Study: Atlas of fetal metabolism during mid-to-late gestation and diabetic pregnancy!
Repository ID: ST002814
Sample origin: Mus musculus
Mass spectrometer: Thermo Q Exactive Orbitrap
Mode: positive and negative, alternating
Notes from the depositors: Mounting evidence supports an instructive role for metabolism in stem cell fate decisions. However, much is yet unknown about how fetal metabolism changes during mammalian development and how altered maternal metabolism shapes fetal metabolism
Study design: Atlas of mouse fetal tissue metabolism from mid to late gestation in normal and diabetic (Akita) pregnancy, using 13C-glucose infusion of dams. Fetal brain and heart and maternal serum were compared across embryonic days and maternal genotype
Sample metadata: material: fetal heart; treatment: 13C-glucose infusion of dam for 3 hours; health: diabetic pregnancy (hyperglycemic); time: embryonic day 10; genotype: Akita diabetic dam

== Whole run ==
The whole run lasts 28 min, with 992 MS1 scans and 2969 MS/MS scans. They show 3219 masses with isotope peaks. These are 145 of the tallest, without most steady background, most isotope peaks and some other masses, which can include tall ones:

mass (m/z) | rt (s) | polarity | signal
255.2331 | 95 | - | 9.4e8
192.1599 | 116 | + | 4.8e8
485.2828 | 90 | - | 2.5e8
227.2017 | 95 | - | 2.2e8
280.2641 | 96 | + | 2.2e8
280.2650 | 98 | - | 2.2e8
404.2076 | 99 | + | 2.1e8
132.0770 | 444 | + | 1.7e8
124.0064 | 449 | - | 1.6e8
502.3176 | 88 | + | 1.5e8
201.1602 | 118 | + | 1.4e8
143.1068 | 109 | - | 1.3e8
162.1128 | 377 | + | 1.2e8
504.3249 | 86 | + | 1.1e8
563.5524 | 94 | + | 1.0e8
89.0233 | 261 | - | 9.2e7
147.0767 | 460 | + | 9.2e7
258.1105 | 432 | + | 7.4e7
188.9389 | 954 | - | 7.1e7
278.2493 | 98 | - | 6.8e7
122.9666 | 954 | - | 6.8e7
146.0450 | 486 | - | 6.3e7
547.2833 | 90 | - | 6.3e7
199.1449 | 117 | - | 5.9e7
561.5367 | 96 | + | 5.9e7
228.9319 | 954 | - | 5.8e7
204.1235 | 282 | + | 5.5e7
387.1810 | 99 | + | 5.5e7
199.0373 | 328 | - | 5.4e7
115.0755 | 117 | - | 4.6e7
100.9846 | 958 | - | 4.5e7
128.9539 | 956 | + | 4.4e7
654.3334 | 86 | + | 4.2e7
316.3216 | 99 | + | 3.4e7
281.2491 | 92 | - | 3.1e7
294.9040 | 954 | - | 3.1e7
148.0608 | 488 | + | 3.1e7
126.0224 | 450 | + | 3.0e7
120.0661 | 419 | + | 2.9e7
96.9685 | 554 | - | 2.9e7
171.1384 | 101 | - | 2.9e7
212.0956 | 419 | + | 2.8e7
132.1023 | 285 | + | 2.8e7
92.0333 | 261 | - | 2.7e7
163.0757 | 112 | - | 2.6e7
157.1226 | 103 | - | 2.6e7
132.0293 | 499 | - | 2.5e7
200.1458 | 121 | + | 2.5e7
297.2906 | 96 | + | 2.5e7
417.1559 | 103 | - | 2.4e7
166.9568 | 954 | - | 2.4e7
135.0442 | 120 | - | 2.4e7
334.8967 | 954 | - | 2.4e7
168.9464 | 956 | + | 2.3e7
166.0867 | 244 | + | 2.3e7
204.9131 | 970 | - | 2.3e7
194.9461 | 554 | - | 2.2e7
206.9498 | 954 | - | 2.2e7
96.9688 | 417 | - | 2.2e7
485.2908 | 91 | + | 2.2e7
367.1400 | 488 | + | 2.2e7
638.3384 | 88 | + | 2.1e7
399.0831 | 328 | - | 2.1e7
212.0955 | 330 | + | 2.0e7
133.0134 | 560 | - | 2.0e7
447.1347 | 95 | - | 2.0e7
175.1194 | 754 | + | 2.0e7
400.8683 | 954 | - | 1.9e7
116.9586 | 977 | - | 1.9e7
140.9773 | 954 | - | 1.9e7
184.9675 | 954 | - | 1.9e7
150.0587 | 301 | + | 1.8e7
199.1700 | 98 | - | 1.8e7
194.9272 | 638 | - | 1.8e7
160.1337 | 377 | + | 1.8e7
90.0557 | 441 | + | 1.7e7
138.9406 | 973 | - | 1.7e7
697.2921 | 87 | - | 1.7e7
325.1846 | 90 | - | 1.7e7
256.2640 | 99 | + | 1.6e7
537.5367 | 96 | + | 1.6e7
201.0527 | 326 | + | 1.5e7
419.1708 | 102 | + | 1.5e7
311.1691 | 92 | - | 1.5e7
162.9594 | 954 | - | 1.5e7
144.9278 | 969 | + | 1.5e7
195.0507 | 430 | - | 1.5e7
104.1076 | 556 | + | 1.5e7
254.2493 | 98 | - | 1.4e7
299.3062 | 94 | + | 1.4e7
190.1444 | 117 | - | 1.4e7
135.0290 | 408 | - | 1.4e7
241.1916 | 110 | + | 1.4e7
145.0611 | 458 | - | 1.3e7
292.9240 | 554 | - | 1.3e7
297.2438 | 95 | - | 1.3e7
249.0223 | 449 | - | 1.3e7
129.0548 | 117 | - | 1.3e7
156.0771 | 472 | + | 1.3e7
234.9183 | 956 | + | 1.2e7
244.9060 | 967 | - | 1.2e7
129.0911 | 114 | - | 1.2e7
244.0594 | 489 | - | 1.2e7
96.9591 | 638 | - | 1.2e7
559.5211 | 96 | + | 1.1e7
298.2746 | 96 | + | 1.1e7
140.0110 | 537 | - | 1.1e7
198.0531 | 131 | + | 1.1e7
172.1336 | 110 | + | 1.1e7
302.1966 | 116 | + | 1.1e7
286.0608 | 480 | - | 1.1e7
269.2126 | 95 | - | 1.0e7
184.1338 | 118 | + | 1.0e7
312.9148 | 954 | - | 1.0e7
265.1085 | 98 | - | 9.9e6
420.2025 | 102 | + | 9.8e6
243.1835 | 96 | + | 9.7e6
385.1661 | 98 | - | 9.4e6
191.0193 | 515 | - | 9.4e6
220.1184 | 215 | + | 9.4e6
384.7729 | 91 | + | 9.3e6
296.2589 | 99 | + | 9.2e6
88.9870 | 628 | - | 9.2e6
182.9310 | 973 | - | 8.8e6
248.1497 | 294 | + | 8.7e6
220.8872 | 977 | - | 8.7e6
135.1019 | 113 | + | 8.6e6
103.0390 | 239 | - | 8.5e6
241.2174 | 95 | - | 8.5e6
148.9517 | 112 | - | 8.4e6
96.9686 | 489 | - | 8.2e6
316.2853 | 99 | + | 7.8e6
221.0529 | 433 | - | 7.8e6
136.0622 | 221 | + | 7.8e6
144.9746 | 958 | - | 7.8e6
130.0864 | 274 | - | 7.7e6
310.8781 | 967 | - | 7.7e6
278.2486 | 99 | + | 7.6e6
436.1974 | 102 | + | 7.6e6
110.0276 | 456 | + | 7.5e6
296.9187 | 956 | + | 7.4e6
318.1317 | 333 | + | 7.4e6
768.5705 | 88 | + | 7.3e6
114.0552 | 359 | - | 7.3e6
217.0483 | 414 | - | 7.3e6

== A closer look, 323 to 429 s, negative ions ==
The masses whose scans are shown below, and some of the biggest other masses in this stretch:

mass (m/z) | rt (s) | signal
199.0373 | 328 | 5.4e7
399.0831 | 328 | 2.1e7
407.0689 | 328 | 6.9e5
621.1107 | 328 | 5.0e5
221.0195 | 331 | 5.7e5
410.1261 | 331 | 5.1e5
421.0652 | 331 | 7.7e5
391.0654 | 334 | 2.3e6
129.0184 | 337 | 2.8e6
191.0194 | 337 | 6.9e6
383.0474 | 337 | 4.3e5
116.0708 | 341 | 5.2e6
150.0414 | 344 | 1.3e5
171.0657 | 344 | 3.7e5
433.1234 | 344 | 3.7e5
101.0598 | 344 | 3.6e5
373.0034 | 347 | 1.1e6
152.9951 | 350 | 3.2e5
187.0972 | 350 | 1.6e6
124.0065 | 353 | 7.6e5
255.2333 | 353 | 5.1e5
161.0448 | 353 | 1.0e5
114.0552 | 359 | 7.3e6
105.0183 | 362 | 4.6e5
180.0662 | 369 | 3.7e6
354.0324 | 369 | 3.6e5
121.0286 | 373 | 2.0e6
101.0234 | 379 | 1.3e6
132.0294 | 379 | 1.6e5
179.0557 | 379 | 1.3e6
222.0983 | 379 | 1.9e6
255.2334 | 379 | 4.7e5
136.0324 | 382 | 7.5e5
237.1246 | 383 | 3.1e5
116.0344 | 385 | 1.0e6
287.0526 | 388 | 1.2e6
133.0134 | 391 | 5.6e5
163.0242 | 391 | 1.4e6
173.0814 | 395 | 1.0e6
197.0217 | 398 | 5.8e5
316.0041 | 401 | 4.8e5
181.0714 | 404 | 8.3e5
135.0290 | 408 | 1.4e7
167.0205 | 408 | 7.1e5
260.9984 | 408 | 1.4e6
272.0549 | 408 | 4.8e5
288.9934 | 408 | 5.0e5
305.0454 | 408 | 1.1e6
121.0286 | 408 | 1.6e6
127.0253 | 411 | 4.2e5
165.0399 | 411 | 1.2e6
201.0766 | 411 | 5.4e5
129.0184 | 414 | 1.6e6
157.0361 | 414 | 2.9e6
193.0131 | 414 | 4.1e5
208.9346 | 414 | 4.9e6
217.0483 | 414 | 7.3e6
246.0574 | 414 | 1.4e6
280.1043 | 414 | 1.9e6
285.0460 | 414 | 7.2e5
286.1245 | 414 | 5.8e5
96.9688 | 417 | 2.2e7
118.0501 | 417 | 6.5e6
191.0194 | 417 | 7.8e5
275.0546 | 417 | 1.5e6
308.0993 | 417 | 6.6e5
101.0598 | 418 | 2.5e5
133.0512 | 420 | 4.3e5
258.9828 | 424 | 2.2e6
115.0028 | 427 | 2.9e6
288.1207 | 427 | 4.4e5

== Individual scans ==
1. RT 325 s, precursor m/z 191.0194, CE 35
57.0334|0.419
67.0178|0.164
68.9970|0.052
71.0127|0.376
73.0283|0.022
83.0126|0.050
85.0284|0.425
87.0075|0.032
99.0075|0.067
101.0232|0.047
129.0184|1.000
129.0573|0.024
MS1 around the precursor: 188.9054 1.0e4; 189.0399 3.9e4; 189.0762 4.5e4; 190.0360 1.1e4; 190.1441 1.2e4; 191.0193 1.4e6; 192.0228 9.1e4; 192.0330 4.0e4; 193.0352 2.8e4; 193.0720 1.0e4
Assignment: Ion formula C6H7O7-; adduct and structure open.

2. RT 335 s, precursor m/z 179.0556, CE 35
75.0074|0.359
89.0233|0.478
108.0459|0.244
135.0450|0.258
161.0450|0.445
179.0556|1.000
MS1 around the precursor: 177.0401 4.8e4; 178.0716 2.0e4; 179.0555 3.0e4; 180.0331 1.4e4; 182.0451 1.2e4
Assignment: Ion formula C6H11O6-; adduct and structure open. This scan alone may not settle the call.

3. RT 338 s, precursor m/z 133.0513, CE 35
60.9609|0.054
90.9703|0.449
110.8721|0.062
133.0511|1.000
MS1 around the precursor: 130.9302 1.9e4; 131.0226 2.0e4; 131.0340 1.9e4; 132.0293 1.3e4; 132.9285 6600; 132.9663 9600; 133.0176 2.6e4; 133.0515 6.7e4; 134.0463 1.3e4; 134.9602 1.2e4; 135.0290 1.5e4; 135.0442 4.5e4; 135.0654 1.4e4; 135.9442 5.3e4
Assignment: Tentative composition C5H9O4-.

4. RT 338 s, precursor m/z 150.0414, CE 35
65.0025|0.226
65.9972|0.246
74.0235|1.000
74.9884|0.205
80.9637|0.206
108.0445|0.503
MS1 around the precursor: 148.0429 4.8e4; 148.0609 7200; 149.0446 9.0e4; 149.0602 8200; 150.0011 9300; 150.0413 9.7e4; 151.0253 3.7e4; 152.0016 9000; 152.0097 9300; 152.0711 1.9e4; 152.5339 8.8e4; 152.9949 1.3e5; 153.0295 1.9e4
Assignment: Tentative composition C4H8NO5-.

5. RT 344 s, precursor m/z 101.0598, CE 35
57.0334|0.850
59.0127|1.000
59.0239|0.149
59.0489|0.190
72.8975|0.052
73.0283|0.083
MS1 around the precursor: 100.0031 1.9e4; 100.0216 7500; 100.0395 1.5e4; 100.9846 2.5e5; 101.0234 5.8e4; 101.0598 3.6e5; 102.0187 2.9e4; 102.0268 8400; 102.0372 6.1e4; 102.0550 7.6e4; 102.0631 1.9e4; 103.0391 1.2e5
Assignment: Losses from the precursor: C2H2O to 59.0489, C3H6 to 59.0127.

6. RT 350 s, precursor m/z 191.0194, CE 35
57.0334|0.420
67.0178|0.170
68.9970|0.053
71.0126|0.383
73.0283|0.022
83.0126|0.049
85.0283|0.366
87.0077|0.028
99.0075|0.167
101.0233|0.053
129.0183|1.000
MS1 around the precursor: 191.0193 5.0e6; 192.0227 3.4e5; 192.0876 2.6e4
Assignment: Ion formula C6H7O7-; adduct and structure open.

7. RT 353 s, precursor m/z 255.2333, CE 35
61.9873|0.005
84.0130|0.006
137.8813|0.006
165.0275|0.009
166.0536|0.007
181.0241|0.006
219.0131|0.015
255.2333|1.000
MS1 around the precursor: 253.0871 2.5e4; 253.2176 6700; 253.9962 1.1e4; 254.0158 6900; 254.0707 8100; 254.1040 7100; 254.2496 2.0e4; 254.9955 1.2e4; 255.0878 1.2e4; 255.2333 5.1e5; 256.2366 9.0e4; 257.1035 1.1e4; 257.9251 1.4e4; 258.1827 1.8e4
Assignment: Tentative composition C16H31O2-.

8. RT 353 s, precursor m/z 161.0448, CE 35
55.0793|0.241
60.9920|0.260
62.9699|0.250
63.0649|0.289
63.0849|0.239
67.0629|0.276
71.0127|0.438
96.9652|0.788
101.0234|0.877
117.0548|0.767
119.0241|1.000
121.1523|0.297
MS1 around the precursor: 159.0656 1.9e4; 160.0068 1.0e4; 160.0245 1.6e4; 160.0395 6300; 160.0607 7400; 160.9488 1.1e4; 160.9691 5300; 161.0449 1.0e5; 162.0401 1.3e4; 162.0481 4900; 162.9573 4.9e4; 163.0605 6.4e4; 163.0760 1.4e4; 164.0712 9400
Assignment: Losses from the precursor: CO2 to 117.0548, C2H4O2 to 101.0234.

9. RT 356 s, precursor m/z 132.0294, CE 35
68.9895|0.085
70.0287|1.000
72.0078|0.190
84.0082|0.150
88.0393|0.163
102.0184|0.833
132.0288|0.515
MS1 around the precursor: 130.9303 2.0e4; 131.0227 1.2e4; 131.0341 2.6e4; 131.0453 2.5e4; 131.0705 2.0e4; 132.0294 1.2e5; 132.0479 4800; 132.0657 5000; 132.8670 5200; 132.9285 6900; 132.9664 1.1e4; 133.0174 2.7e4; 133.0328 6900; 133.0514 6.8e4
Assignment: Losses from the precursor: CH2O to 102.0184, CO2 to 88.0393, C2H4O2 to 72.0078.

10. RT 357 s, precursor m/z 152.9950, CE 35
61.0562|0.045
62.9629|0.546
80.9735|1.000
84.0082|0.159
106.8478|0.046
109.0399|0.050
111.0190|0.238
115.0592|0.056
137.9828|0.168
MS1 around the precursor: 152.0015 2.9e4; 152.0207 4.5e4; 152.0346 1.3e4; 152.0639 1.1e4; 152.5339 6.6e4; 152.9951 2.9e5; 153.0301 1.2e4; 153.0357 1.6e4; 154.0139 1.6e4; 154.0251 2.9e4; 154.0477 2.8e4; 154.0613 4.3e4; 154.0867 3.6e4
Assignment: Reads as inorganic or metal-containing ion. This scan alone may not settle the call. (p = 0.78)

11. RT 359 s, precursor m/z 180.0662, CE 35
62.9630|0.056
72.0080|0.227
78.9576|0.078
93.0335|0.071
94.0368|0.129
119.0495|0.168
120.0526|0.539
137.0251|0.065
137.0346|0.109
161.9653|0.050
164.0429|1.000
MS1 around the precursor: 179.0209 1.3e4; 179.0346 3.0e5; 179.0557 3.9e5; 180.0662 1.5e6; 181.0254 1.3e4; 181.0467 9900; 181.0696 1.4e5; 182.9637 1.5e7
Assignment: Tentative composition C9H10NO3-. This scan alone may not settle the call. Much of the strong signal is not assigned to this ion.

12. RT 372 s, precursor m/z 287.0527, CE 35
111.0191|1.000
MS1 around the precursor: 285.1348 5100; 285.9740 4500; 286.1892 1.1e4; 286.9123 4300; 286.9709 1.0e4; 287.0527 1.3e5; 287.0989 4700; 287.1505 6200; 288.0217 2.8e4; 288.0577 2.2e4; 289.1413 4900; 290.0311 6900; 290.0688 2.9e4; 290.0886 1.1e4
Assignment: Tentative composition C10H11N2O8-.

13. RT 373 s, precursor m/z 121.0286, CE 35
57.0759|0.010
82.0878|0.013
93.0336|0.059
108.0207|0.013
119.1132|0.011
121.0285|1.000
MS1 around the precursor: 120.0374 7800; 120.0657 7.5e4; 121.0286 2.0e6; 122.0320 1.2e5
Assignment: Losses from the precursor: CO to 93.0336. By mass alone: 108.0207 C4H2N3O-.

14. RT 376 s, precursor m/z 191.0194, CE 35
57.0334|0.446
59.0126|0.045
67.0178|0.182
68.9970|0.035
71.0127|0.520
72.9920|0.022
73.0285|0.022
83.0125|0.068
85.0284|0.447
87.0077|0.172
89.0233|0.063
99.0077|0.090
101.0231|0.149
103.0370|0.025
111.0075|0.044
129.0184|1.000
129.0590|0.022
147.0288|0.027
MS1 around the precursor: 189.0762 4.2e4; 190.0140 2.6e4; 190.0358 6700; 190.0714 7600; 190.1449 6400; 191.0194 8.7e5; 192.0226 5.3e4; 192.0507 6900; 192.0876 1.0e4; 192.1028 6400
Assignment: Ion formula C6H7O7-; adduct and structure open.

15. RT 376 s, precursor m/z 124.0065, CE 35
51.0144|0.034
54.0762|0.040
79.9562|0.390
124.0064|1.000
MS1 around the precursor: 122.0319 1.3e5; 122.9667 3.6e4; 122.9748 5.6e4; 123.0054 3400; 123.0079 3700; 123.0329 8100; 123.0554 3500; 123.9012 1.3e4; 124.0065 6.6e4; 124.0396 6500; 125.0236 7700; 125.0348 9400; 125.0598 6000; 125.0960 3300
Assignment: Reads as inorganic or metal-containing ion. This scan alone may not settle the call. (p = 0.78)

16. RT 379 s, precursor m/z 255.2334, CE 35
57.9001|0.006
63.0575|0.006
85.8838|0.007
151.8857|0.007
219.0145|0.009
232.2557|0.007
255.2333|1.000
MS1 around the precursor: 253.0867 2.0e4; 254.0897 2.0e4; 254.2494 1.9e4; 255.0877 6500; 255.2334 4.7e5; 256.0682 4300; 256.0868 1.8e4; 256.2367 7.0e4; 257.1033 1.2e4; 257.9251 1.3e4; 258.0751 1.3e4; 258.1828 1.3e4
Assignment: Tentative composition C16H31O2-.

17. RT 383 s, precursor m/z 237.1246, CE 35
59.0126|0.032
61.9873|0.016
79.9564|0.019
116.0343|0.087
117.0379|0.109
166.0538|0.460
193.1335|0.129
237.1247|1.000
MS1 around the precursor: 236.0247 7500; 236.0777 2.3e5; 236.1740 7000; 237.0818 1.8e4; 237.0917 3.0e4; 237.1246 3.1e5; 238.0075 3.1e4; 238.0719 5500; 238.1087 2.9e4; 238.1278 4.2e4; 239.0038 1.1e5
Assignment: Tentative composition C12H17N2O3-. This scan alone may not settle the call.

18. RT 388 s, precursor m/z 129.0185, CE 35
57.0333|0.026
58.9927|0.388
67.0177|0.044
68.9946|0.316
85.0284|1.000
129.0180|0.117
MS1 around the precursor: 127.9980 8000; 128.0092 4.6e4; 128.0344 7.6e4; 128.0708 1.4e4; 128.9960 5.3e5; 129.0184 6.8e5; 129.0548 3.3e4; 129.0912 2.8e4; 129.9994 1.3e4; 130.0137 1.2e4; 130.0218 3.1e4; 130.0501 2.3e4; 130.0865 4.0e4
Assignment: Tentative composition C5H5O4-.

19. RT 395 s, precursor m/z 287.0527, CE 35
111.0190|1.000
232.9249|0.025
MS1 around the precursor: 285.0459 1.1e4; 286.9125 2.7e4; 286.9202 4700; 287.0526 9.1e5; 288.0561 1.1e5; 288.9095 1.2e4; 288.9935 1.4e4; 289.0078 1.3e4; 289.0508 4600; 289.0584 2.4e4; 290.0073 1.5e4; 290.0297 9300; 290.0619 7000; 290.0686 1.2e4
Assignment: Tentative composition C10H11N2O8-.

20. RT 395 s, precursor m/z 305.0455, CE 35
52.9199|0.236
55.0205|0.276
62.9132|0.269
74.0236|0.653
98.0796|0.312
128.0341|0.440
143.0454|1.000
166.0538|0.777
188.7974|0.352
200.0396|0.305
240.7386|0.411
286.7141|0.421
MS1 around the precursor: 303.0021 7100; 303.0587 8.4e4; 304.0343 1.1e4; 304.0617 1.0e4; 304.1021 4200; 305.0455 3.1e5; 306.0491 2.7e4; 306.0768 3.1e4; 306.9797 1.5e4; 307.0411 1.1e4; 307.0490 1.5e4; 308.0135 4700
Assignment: Tentative composition C10H13N2O7S-. This scan alone may not settle the call.

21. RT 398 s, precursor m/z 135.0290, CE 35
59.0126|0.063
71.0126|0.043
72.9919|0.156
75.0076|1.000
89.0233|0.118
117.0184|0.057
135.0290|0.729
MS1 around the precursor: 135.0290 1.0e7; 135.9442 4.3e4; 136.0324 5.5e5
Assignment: Losses from the precursor: CH2O2 to 89.0233, C2H4O2 to 75.0076.

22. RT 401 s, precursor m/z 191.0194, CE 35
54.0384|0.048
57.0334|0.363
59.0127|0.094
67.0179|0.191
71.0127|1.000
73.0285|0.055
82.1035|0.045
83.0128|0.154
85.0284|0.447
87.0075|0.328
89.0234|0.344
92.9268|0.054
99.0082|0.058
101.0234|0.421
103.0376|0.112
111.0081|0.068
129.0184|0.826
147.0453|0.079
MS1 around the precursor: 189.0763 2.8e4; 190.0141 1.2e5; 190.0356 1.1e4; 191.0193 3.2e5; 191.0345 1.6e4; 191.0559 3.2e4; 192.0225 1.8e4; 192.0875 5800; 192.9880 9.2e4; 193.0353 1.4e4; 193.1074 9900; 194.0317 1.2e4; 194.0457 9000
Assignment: Ion formula C6H7O7-; adduct and structure open.

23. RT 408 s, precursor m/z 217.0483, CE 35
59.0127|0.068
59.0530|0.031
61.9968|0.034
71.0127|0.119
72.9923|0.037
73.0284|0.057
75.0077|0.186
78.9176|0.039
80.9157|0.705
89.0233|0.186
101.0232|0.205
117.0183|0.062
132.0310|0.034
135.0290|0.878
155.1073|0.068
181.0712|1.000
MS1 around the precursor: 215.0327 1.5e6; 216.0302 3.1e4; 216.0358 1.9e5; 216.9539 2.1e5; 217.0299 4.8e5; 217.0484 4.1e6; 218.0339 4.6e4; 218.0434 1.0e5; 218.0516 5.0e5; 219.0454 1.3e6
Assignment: Tentatively Mannitol, OCC(O)C(O)C(O)C(O)CO or a related isomer (C6H14O6, [M+Cl]-).

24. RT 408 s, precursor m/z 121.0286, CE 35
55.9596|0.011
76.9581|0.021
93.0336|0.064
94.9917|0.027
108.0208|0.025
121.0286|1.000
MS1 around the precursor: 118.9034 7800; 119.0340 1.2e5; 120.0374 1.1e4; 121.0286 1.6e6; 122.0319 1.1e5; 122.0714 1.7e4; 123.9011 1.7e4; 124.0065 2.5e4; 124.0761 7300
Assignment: Losses from the precursor: CO to 93.0336. By mass alone: 108.0208 C4H2N3O-.

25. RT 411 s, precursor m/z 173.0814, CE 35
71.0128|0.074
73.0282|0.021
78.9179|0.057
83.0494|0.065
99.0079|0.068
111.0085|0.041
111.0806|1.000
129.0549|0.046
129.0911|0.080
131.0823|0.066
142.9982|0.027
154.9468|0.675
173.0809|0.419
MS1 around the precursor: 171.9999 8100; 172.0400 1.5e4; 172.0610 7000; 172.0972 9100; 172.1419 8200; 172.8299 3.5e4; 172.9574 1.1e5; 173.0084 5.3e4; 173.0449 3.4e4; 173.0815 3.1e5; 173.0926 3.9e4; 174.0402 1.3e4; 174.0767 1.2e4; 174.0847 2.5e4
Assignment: C8H13O4-; most likely C8H14O4 as [M-H]-. No structure assigned.

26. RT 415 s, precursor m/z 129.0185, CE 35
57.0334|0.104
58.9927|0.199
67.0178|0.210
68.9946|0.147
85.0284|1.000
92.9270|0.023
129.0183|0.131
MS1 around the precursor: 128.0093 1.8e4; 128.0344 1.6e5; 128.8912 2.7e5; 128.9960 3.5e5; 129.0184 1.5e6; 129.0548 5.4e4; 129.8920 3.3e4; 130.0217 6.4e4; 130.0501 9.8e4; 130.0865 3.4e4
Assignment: Tentative composition C5H5O4-.

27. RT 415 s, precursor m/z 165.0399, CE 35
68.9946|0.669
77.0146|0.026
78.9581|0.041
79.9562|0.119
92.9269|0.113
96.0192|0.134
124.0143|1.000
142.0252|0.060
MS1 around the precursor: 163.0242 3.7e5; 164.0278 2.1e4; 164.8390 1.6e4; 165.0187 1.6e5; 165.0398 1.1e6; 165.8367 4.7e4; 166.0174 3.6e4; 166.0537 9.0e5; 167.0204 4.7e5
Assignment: Ion formula C5H9O6-; adduct and structure open. This scan alone may not settle the call. Much of the strong signal is not assigned to this ion.

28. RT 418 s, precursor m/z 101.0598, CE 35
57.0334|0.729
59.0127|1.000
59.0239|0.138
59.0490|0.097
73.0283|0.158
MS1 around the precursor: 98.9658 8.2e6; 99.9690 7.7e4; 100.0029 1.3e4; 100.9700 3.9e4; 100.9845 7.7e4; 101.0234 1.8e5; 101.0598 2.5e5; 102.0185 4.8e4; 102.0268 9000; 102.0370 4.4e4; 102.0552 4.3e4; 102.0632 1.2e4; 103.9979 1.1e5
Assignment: Losses from the precursor: C3H6 to 59.0127. The spectrum may be mixed.

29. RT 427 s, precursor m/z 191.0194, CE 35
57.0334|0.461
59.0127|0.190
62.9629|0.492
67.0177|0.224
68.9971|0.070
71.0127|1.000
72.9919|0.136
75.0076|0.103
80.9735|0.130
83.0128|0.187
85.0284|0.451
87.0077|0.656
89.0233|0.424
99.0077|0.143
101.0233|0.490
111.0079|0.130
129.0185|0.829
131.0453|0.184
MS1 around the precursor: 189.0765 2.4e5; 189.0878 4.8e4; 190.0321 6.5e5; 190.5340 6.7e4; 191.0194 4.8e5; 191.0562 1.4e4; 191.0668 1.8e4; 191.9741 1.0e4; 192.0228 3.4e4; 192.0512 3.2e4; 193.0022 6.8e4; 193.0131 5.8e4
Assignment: Ion formula C6H7O7-; adduct and structure open.

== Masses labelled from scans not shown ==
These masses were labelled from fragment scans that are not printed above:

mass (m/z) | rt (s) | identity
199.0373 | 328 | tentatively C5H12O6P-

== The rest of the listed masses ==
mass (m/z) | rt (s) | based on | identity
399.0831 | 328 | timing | probably [2M-H]- of the molecule that gives 199.0373 (tentatively C5H13O6P)
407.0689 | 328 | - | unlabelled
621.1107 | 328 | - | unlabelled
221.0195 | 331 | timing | probably [M+Na-2H]- of the molecule that gives 199.0373 (tentatively C5H13O6P)
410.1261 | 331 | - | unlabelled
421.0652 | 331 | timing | probably [2M+Na-2H]- of the molecule that gives 199.0373 (tentatively C5H13O6P)
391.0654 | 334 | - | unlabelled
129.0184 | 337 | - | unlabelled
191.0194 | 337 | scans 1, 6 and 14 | probably C6H7O7-
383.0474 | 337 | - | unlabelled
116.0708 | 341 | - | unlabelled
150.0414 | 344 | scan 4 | tentatively C4H8NO5-
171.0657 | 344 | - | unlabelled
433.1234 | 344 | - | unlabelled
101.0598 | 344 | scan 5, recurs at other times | unlabelled (perhaps background, or a peak's tail)
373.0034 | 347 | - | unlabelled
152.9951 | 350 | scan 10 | probably an inorganic or metal-containing ion
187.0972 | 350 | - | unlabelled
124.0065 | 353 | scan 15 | probably an inorganic or metal-containing ion
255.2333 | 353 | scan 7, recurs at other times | tentatively C16H31O2- (perhaps background, or a peak's tail)
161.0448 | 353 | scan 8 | unlabelled
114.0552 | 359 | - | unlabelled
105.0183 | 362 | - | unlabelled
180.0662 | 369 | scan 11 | tentatively C9H10NO3- (the spectrum may be mixed)
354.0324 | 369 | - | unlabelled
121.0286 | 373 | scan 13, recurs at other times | unlabelled (perhaps background, or a peak's tail)
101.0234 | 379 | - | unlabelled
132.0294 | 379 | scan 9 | unlabelled
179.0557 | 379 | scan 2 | probably C6H11O6-
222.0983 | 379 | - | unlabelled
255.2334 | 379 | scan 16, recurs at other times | tentatively C16H31O2- (perhaps background, or a peak's tail)
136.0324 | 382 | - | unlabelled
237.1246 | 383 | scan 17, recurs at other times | tentatively C12H17N2O3- (perhaps background, or a peak's tail)
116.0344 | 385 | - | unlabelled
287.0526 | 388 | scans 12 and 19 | tentatively C10H11N2O8-
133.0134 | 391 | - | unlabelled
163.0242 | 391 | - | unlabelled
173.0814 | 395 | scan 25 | probably C8H14O4 [M-H]-
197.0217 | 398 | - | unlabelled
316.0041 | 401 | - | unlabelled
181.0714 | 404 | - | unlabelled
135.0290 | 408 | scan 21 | unlabelled
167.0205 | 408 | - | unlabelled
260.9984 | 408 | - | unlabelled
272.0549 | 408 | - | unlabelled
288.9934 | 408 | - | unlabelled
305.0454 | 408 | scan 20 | tentatively C10H13N2O7S-
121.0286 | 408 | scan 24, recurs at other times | unlabelled (perhaps background, or a peak's tail)
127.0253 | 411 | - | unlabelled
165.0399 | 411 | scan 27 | probably C5H9O6- (the spectrum may be mixed)
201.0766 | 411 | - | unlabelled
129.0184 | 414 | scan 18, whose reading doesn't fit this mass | unlabelled
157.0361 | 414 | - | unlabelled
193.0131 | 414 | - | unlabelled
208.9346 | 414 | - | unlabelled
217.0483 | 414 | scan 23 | tentatively Mannitol or an isomer, C6H14O6 [M+Cl]-
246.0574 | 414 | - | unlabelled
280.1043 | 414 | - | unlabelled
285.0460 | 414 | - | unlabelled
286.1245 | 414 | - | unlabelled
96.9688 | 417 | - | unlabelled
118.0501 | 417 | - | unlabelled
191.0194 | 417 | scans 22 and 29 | probably C6H7O7-
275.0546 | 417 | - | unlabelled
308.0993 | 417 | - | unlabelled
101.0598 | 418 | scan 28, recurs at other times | unlabelled (perhaps background, or a peak's tail)
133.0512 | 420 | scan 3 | tentatively C5H9O4-
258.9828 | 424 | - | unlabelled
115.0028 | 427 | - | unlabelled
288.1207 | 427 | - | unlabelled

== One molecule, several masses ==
- At 328 s, 4 masses probably come from one molecule, C5H13O6P: 199.0373 [M-H]-, 221.0195 [M+Na-2H]-, 399.0831 [2M-H]- and 421.0652 [2M+Na-2H]-.